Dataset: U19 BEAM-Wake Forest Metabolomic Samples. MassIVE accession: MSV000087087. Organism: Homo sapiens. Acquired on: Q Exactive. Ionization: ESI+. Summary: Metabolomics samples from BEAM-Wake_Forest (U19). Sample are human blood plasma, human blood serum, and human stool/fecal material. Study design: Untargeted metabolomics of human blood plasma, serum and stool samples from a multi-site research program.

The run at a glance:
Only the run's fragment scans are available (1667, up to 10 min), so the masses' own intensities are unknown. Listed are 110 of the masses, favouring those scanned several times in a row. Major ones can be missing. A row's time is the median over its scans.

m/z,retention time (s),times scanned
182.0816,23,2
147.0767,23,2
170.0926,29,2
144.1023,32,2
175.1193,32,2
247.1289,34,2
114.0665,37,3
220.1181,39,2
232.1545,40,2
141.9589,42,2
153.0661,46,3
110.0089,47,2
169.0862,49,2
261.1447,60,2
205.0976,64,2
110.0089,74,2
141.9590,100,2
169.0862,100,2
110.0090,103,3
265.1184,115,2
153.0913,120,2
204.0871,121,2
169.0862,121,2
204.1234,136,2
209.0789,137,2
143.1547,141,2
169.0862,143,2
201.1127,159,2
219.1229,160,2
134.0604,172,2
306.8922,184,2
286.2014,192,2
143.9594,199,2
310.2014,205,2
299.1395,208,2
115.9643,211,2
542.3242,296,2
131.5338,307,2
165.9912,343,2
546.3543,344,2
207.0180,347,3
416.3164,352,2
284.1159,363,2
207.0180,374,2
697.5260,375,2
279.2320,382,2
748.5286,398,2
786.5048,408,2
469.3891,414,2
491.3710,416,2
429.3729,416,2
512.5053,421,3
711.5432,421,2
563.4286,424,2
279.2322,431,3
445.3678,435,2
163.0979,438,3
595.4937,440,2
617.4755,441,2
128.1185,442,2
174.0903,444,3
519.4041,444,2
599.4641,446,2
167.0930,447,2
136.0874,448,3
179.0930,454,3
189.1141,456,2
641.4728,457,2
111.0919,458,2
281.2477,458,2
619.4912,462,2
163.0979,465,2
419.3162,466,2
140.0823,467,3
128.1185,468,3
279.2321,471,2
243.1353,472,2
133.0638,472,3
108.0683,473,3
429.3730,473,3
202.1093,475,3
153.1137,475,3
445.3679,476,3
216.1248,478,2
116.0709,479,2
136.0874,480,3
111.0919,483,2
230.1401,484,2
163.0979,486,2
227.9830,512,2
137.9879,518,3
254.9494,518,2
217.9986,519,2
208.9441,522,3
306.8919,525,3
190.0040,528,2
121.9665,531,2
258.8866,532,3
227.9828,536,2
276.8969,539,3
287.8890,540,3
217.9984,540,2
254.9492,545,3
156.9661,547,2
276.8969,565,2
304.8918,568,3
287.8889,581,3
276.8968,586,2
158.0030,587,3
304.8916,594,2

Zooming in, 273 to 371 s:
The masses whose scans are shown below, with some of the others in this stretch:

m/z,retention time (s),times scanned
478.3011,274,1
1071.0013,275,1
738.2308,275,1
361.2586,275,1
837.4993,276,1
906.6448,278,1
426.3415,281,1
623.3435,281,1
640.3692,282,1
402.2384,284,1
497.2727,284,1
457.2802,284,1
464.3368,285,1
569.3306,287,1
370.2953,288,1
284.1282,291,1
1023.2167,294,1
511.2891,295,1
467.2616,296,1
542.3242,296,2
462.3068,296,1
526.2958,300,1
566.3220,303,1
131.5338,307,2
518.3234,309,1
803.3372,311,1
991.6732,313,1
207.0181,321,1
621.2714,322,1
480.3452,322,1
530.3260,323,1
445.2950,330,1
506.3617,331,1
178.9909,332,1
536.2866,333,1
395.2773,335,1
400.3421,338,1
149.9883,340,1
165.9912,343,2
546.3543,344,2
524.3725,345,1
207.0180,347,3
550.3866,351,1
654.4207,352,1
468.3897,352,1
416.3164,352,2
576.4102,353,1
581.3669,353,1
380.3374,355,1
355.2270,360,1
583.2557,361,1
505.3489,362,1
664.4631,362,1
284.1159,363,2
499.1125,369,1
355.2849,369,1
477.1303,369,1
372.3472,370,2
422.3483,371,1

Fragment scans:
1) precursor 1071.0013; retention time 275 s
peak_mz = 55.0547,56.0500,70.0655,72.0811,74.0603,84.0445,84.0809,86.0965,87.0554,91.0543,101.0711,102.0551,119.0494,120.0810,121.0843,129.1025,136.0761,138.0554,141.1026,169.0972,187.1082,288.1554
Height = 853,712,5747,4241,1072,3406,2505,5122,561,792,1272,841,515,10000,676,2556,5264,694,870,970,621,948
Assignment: Small ions: 169.0972 C8H13N2O2+, 141.1026 C7H13N2O+, 138.0554 C7H8NO2+, 136.0761 C8H10NO+, 129.1025 C6H13N2O+, 120.0810 C8H10N+, 102.0551 C4H8NO2+, 101.0711 C4H9N2O+, 91.0543 C7H7+, 87.0554 C3H7N2O+, 86.0965 C5H12N+, 84.0809 C5H10N+, 84.0445 C4H6NO+, 74.0603 C3H8NO+, 72.0811 C4H10N+, 70.0655 C4H8N+, 56.0500 C3H6N+, 55.0547 C4H7+. Possible markers: 136.0761 (tyrosine immonium), 120.0810 (phenylalanine immonium), 86.0965 (leucine or isoleucine immonium).

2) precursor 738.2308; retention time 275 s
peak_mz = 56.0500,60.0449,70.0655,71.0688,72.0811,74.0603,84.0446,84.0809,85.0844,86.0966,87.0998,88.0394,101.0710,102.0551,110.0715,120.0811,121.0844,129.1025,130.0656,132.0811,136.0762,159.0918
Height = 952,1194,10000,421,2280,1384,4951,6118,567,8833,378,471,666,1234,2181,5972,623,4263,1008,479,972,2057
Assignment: Small ions: 159.0918 C10H11N2+, 136.0762 C8H10NO+, 130.0656 C9H8N+, 129.1025 C6H13N2O+, 120.0811 C8H10N+, 110.0715 C5H8N3+, 102.0551 C4H8NO2+, 101.0710 C4H9N2O+, 86.0966 C5H12N+, 84.0809 C5H10N+, 84.0446 C4H6NO+, 74.0603 C3H8NO+, 72.0811 C4H10N+, 70.0655 C4H8N+, 60.0449 C2H6NO+, 56.0500 C3H6N+. Possible markers: 159.0918 (tryptophan immonium), 120.0811 (phenylalanine immonium), 110.0715 (histidine immonium).

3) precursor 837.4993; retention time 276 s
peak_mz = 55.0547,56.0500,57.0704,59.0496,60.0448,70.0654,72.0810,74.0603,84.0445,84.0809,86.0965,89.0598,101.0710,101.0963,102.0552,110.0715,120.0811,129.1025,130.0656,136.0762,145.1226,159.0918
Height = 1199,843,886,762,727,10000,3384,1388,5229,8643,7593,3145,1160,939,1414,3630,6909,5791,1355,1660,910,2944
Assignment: Small ions: 159.0918 C10H11N2+, 145.1226 C8H17O2+, 136.0762 C8H10NO+, 130.0656 C9H8N+, 129.1025 C6H13N2O+, 120.0811 C8H10N+, 110.0715 C5H8N3+, 102.0552 C4H8NO2+, 101.0963 C6H13O+, 101.0710 C4H9N2O+, 89.0598 C4H9O2+, 86.0965 C5H12N+, 84.0809 C5H10N+, 84.0445 C4H6NO+, 74.0603 C3H8NO+, 72.0810 C4H10N+, 70.0654 C4H8N+, 60.0448 C2H6NO+, 59.0496 C3H7O+, 57.0704 C4H9+, 56.0500 C3H6N+, 55.0547 C4H7+. Possible markers: 159.0918 (tryptophan immonium), 136.0762 (tyrosine immonium), 120.0811 (phenylalanine immonium).

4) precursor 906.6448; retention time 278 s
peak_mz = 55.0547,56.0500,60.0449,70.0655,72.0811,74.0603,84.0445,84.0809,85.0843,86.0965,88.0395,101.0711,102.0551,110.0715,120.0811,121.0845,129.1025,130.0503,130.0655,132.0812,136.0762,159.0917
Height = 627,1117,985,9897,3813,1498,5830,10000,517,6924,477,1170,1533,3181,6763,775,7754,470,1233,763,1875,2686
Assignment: Small ions: 159.0917 C10H11N2+, 136.0762 C8H10NO+, 132.0812 C9H10N+, 130.0655 C9H8N+, 129.1025 C6H13N2O+, 120.0811 C8H10N+, 110.0715 C5H8N3+, 102.0551 C4H8NO2+, 101.0711 C4H9N2O+, 86.0965 C5H12N+, 84.0809 C5H10N+, 84.0445 C4H6NO+, 74.0603 C3H8NO+, 72.0811 C4H10N+, 70.0655 C4H8N+, 60.0449 C2H6NO+, 56.0500 C3H6N+, 55.0547 C4H7+. Possible markers: 159.0917 (tryptophan immonium), 136.0762 (tyrosine immonium), 120.0811 (phenylalanine immonium).

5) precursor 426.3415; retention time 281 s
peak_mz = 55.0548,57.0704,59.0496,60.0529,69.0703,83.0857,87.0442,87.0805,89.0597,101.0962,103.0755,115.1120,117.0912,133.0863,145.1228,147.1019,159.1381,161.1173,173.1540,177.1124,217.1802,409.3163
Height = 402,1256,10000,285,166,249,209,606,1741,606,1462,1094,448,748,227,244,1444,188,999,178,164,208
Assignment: C21H48NO7+; most likely C21H44O7 as [M+NH4]+. No structure assigned. Estimated probability 0.94. Likely class: Organooxygen compounds.
Peaks:
- 173.1540: C10H21O2+
- 159.1381: C9H19O2+
- 133.0863: C6H13O3+
- 117.0912: C6H13O2+
- 115.1120: C7H15O+
- 103.0755: C5H11O2+
- 101.0962: C6H13O+
- 89.0597: C4H9O2+
- 87.0805: C5H11O+
- 59.0496: C3H7O+
- 57.0704: C4H9+
- 55.0548: C4H7+

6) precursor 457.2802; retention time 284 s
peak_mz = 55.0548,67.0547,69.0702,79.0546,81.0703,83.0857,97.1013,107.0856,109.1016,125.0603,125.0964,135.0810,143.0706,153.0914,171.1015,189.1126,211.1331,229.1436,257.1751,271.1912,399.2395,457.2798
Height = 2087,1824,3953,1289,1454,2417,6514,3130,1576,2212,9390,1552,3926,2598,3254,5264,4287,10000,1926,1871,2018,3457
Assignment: Composition C24H41O8+; not identified further. Estimated probability 0.94.
Peaks:
- 457.2798: C24H41O8+ precursor
- 399.2395: C21H35O7+ (loss of C3H6O)
- 271.1912: C15H27O4+ (loss of C9H14O4)
- 257.1751: C14H25O4+
- 229.1436: C12H21O4+
- 211.1331: C12H19O3+
- 189.1126: C9H17O4+
- 171.1015: C9H15O3+
- 153.0914: C9H13O2+
- 143.0706: C7H11O3+
- 135.0810: C9H11O+
- 125.0964: C8H13O+
- 125.0603: C7H9O2+
- 109.1016: C8H13+
- 107.0856: C8H11+
- 97.1013: C7H13+
- 83.0857: C6H11+
- 81.0703: C6H9+
- 79.0546: C6H7+
- 69.0702: C5H9+
- 67.0547: C5H7+
- 55.0548: C4H7+

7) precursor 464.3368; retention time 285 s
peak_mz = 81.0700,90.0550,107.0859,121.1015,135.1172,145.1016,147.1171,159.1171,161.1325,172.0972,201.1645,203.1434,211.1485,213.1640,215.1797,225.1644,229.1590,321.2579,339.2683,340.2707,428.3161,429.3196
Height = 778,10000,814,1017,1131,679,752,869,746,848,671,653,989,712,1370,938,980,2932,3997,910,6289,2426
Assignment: [M+H]+ of Ala-DCA (C27H45NO5); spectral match. CC(NC(=O)CCC(C)C1CCC2C3CCC4CC(O)CCC4(C)C3CC(O)C12C)C(=O)O Ambiguous: Alanine conjugated chenodeoxycholic acid (CC(NC(=O)CCC(C)C1CCC2C3C(O)CC4CC(O)CCC4(C)C3CCC12C)C(=O)O) fits too.
Peaks:
- 428.3161: C27H42NO3+ (loss of 2 H2O)
- 339.2683: C24H35O+
- 321.2579: C24H33+
- 229.1590: C16H21O+
- 225.1644: C17H21+
- 215.1797: C16H23+
- 213.1640: C16H21+
- 211.1485: C16H19+
- 203.1434: C14H19O+
- 201.1645: C15H21+
- 172.0972: C8H14NO3+
- 161.1325: C12H17+
- 159.1171: C12H15+
- 147.1171: C11H15+
- 145.1016: C11H13+
- 135.1172: C10H15+
- 121.1015: C9H13+
- 107.0859: C8H11+
- 90.0550: C3H8NO2+
- 81.0700: C6H9+

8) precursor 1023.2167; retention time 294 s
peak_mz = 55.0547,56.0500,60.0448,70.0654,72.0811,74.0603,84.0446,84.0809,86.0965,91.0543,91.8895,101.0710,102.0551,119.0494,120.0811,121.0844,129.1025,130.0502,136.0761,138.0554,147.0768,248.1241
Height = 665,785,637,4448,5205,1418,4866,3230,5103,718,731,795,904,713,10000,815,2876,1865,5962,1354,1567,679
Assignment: Small ions: 147.0768 C5H11N2O3+, 138.0554 C7H8NO2+, 136.0761 C8H10NO+, 130.0502 C5H8NO3+, 129.1025 C6H13N2O+, 120.0811 C8H10N+, 102.0551 C4H8NO2+, 101.0710 C4H9N2O+, 91.0543 C7H7+, 86.0965 C5H12N+, 84.0809 C5H10N+, 84.0446 C4H6NO+, 74.0603 C3H8NO+, 72.0811 C4H10N+, 70.0654 C4H8N+, 60.0448 C2H6NO+, 56.0500 C3H6N+, 55.0547 C4H7+. Possible markers: 136.0761 (tyrosine immonium), 120.0811 (phenylalanine immonium), 86.0965 (leucine or isoleucine immonium).

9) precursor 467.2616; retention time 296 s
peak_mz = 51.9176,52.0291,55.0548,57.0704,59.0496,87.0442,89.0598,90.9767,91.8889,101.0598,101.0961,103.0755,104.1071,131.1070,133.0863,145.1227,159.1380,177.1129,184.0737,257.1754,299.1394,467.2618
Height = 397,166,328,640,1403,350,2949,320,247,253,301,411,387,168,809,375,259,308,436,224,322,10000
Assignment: C23H40NaO8+; most likely C23H40O8 as [M+Na]+. No structure assigned. Estimated probability 0.90.
Peaks:
- 467.2618: C23H40NaO8+ precursor
- 257.1754: C14H25O4+
- 177.1129: C8H17O4+
- 159.1380: C9H19O2+
- 145.1227: C8H17O2+
- 133.0863: C6H13O3+
- 131.1070: C7H15O2+
- 103.0755: C5H11O2+
- 101.0961: C6H13O+
- 101.0598: C5H9O2+
- 89.0598: C4H9O2+
- 87.0442: C4H7O2+
- 59.0496: C3H7O+
- 57.0704: C4H9+
- 55.0548: C4H7+

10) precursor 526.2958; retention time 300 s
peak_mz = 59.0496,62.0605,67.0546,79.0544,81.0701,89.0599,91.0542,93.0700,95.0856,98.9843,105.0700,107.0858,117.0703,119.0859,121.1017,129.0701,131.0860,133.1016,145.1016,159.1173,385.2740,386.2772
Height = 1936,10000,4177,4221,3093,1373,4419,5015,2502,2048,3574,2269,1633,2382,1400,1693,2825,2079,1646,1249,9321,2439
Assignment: Candidate ion formulas, none certain: C34H40NO4+, score 0.77. If C34H40NO4+: fragment formulas: 159.1173 C12H15+, 145.1016 C11H13+, 133.1016 C10H13+, 131.0860 C10H11+, 129.0701 C10H9+, 121.1017 C9H13+, 119.0859 C9H11+, 117.0703 C9H9+, 107.0858 C8H11+, 105.0700 C8H9+, 95.0856 C7H11+, 93.0700 C7H9+, 91.0542 C7H7+, 81.0701 C6H9+, 79.0544 C6H7+, 67.0546 C5H7+, 62.0605 C2H8NO+, 59.0496 C3H7O+.

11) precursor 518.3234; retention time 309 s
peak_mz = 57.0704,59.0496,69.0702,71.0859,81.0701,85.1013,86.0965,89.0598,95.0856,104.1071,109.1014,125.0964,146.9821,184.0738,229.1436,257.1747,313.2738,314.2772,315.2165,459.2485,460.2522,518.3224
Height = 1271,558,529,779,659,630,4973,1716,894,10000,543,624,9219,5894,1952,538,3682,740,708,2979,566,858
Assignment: Tentative: LPC 16:0 (C24H50NO7P, [M+Na]+). Class: lysophosphatidylcholine.
Peaks:
- 518.3224: C24H50NNaO7P+ precursor
- 459.2485: C21H41NaO7P+ (loss of C3H9N)
- 313.2738: C19H37O3+
- 146.9821: C2H5NaO4P+
- 109.1014: C8H13+
- 104.1071: C5H14NO+
- 95.0856: C7H11+
- 86.0965: C5H12N+
- 85.1013: C6H13+
- 81.0701: C6H9+
- 71.0859: C5H11+
- 69.0702: C5H9+
- 57.0704: C4H9+

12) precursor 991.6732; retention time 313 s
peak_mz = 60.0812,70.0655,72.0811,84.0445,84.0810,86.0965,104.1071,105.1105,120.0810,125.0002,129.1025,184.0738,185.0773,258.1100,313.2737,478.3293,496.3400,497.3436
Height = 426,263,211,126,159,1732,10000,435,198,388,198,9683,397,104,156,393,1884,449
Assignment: Appears at about the same time as scan 11, and the two masses fit one molecule, C24H50NO7P, as [M+Na]+ there and [2M+H]+ here. So this ion is probably C48H101N2O14P2+.
Peaks:
- 496.3400: C24H51NO7P+
- 184.0738: C5H15NO4P+
- 104.1071: C5H14NO+
- 86.0965: C5H12N+
- 60.0812: C3H10N+

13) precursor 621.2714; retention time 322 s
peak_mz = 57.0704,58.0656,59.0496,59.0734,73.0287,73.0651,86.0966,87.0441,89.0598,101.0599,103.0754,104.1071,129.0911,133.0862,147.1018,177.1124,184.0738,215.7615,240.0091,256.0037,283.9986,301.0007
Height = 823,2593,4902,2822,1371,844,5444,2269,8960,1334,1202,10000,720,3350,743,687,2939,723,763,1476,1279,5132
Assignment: Small ions: 147.1018 C7H15O3+, 133.0862 C6H13O3+, 129.0911 C7H13O2+, 104.1071 C5H14NO+, 103.0754 C5H11O2+, 101.0599 C5H9O2+, 89.0598 C4H9O2+, 87.0441 C4H7O2+, 86.0966 C5H12N+, 73.0651 C4H9O+, 73.0287 C3H5O2+, 59.0496 C3H7O+, 58.0656 C3H8N+, 57.0704 C4H9+. Possible markers: 133.0862 (polyethylene glycol unit), 104.1071 (choline), 89.0598 (polyethylene glycol unit).

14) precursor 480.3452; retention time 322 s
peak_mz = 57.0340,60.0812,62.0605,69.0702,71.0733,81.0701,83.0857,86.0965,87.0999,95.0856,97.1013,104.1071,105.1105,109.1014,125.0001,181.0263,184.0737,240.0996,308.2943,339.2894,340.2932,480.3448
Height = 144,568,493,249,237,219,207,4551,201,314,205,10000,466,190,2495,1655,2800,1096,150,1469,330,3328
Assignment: Composition C24H51NO6P+; not identified further. Estimated probability 1.00. Likely class: Glycerophospholipids.
Peaks:
- 480.3448: C24H51NO6P+ precursor
- 339.2894: C21H39O3+
- 240.0996: C8H19NO5P+
- 184.0737: C5H15NO4P+
- 181.0263: C5H10O5P+
- 125.0001: C2H6O4P+
- 104.1071: C5H14NO+
- 86.0965: C5H12N+
- 62.0605: C2H8NO+
- 60.0812: C3H10N+

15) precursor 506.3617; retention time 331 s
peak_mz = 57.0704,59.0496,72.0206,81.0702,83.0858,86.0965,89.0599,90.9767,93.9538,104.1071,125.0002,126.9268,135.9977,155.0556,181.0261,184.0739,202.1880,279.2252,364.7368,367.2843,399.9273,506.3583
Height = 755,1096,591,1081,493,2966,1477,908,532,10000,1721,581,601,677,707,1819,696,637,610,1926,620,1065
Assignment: C26H53NO6P+; most likely C26H52NO6P as [M+H]+. No structure assigned. Estimated probability 0.78. Likely class: Glycerophospholipids.
Peaks:
- 506.3583: C26H53NO6P+ precursor
- 184.0739: C5H15NO4P+
- 181.0261: C5H10O5P+
- 125.0002: C2H6O4P+
- 104.1071: C5H14NO+
- 86.0965: C5H12N+
- 83.0858: C6H11+
- 81.0702: C6H9+
- 59.0496: C3H7O+
- 57.0704: C4H9+

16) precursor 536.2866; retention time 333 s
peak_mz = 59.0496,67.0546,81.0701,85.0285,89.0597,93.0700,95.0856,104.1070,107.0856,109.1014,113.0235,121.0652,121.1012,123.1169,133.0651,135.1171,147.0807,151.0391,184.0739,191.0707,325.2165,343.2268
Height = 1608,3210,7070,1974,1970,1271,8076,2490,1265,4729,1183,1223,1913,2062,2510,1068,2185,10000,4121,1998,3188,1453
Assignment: Candidate ion formulas, none certain: C28H42NO9+, score 0.56. If C28H42NO9+: fragments: 343.2268 C22H31O3+, 325.2165 C22H29O2+, 191.0707 C11H11O3+, 151.0391 C8H7O3+, 147.0807 C10H11O+, 135.1171 C10H15+, 133.0651 C9H9O+, 123.1169 C9H15+, 121.1012 C9H13+, 121.0652 C8H9O+, 113.0235 C5H5O3+, 109.1014 C8H13+, 107.0856 C8H11+, 95.0856 C7H11+, 93.0700 C7H9+, 89.0597 C4H9O2+, 85.0285 C4H5O2+, 81.0701 C6H9+, 67.0546 C5H7+, 59.0496 C3H7O+.

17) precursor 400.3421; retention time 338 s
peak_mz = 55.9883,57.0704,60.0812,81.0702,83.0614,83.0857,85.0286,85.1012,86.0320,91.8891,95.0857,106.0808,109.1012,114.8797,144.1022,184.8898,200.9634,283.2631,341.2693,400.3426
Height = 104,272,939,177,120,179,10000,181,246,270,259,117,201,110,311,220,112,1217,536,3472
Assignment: Composition C23H46NO4+; not identified further. Estimated probability 1.00. Likely class: Fatty Acyls.
Peaks:
- 400.3426: C23H46NO4+ precursor
- 341.2693: C20H37O4+ (loss of C3H9N)
- 283.2631: C18H35O2+ (loss of C5H11NO2)
- 85.0286: C4H5O2+
- 60.0812: C3H10N+

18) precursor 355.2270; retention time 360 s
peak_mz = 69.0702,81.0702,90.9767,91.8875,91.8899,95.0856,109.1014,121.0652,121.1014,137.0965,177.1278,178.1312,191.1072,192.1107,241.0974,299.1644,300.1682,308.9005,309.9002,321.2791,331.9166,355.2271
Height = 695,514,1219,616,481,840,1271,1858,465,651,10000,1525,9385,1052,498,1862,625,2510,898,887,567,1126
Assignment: C23H31O3+; most likely C23H30O3 as [M+H]+. No structure assigned. Estimated probability 0.87. Likely class: Benzene and substituted derivatives.
Peaks:
- 355.2271: C23H31O3+ precursor
- 299.1644: C19H23O3+ (loss of C4H8)
- 191.1072: C12H15O2+ (loss of C11H16O)
- 177.1278: C12H17O+ (loss of C11H14O2)
- 137.0965: C9H13O+
- 121.1014: C9H13+
- 121.0652: C8H9O+
- 109.1014: C8H13+
- 95.0856: C7H11+
- 81.0702: C6H9+
- 69.0702: C5H9+

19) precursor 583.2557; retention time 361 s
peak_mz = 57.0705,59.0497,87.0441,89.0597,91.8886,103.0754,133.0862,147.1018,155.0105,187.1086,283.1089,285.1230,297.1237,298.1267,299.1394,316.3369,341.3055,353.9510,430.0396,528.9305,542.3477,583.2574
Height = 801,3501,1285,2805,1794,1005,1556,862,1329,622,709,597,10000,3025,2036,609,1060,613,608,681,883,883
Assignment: C33H35N4O6+; most likely C33H34N4O6 as [M+H]+. No structure assigned. Estimated probability 0.80.
Peaks:
- 583.2574: C33H35N4O6+ precursor
- 299.1394: C17H19N2O3+
- 297.1237: C17H17N2O3+
- 285.1230: C16H17N2O3+
- 283.1089: C16H15N2O3+
- 187.1086: C8H15N2O3+
- 147.1018: C7H15O3+
- 103.0754: C5H11O2+
- 87.0441: C4H7O2+
- 59.0497: C3H7O+
- 57.0705: C4H9+

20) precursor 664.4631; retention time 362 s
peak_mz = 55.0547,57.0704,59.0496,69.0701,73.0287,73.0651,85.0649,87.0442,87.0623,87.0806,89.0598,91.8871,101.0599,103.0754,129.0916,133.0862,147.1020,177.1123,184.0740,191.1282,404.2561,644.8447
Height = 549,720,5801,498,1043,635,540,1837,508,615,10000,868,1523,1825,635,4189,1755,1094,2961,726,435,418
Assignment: Ion formula probably C34H66NO11+. This spectrum alone may not be enough to confirm it. Estimated probability 0.61.
Ranked candidates for C34H62O11 [M+NH4]+:
- Oxtoxynol-10, CC(C)(C)CC(C)(C)c1ccc(OCCOCCOCCOCCOCCOCCOCCOCCOCCOCCO)cc1 15%
- CCCCCCCCc1ccc(OCCOCCOCCOCCOCCOCCOCCOCCOCCOCCO)cc1 5%
- none of these 80%
Peaks:
- 191.1282: C9H19O4+
- 177.1123: C8H17O4+
- 147.1020: C7H15O3+
- 133.0862: C6H13O3+
- 129.0916: C7H13O2+
- 103.0754: C5H11O2+
- 101.0599: C5H9O2+
- 89.0598: C4H9O2+
- 87.0806: C5H11O+
- 87.0442: C4H7O2+
- 85.0649: C5H9O+
- 73.0651: C4H9O+
- 73.0287: C3H5O2+
- 69.0701: C5H9+
- 59.0496: C3H7O+
- 57.0704: C4H9+
- 55.0547: C4H7+

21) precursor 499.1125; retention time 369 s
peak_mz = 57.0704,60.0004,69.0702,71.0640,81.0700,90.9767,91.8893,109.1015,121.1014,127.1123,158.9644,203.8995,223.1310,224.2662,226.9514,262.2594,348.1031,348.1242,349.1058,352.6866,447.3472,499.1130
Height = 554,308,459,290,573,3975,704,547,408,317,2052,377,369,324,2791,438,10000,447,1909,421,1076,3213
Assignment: Small ions: 109.1015 C8H13+, 81.0700 C6H9+, 57.0704 C4H9+.

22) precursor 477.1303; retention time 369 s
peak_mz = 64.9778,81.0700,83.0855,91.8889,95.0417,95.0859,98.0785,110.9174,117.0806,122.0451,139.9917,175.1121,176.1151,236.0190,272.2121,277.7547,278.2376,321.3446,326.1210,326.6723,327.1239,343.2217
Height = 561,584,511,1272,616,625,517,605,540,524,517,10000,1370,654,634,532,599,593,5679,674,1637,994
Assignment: Small ions: 95.0859 C7H11+, 83.0855 C6H11+, 81.0700 C6H9+.

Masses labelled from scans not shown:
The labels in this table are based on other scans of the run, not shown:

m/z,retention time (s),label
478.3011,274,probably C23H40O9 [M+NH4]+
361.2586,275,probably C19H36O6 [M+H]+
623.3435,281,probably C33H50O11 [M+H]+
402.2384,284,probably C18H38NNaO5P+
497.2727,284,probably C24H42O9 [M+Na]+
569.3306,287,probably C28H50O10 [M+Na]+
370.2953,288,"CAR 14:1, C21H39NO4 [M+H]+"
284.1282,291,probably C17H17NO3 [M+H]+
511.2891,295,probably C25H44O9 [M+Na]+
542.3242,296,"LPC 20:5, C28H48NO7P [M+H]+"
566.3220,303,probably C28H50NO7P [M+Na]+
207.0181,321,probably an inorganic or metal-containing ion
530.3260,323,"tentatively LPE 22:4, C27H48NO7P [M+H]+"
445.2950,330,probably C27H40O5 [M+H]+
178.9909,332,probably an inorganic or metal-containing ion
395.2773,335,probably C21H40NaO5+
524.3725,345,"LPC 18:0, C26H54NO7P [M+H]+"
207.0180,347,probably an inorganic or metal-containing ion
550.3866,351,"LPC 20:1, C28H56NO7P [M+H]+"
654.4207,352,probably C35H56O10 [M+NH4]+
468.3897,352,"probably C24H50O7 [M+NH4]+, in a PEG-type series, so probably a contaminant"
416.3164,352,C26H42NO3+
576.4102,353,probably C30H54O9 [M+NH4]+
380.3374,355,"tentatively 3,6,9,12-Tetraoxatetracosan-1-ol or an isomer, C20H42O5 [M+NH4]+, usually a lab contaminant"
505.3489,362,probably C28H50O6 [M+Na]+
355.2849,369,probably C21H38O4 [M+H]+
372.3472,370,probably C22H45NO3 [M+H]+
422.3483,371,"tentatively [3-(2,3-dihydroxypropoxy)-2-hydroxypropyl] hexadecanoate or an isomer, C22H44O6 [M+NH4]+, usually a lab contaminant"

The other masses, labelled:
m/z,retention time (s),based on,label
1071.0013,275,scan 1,unknown
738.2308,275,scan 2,unknown
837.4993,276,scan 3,unknown
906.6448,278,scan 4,unknown
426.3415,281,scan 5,probably C21H44O7 [M+NH4]+
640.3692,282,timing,probably [M+NH4]+ of the molecule that gives 623.3435 (C33H50O11)
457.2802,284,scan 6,C24H41O8+
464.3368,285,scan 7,"putatively Ala-DCA or an isomer, C27H45NO5 [M+H]+"
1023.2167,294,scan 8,unknown
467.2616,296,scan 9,probably C23H40O8 [M+Na]+
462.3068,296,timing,probably [M+NH4]+ of the molecule that gives 467.2616 (C23H40O8)
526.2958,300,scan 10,unknown
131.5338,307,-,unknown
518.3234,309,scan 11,"tentatively LPC 16:0 or an isomer, C24H50NO7P [M+Na]+"
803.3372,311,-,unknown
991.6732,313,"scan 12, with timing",probably [2M+H]+ of the molecule that gives 518.3234 (tentatively LPC 16:0 or an isomer)
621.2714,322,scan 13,unknown
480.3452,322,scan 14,C24H51NO6P+
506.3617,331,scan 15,probably C26H52NO6P [M+H]+
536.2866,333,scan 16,unknown
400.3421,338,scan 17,C23H46NO4+
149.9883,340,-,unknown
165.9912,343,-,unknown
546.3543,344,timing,probably [M+Na]+ of the molecule that gives 524.3725 (LPC 18:0)
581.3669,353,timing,probably [M+Na]+ of the molecule that gives 576.4102 (C30H54O9)
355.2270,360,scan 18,probably C23H30O3 [M+H]+
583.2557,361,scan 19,probably C33H34N4O6 [M+H]+
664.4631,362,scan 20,tentatively C34H66NO11+
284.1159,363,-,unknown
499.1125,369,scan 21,unknown
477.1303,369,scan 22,unknown

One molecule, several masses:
- At 281 s, 2 masses probably come from one molecule, C33H50O11: 623.3435 [M+H]+ and 640.3692 [M+NH4]+.
- At 296 s, 2 masses probably come from one molecule, C23H40O8: 467.2616 [M+Na]+ and 462.3068 [M+NH4]+.
- At 309 s, 2 masses probably come from one molecule, tentatively LPC 16:0 or an isomer (C24H50NO7P): 518.3234 [M+Na]+ and 991.6732 [2M+H]+.
- At 345 s, 2 masses probably come from one molecule, LPC 18:0 (C26H54NO7P): 524.3725 [M+H]+ and 546.3543 [M+Na]+.
- At 353 s, 2 masses probably come from one molecule, C30H54O9: 576.4102 [M+NH4]+ and 581.3669 [M+Na]+.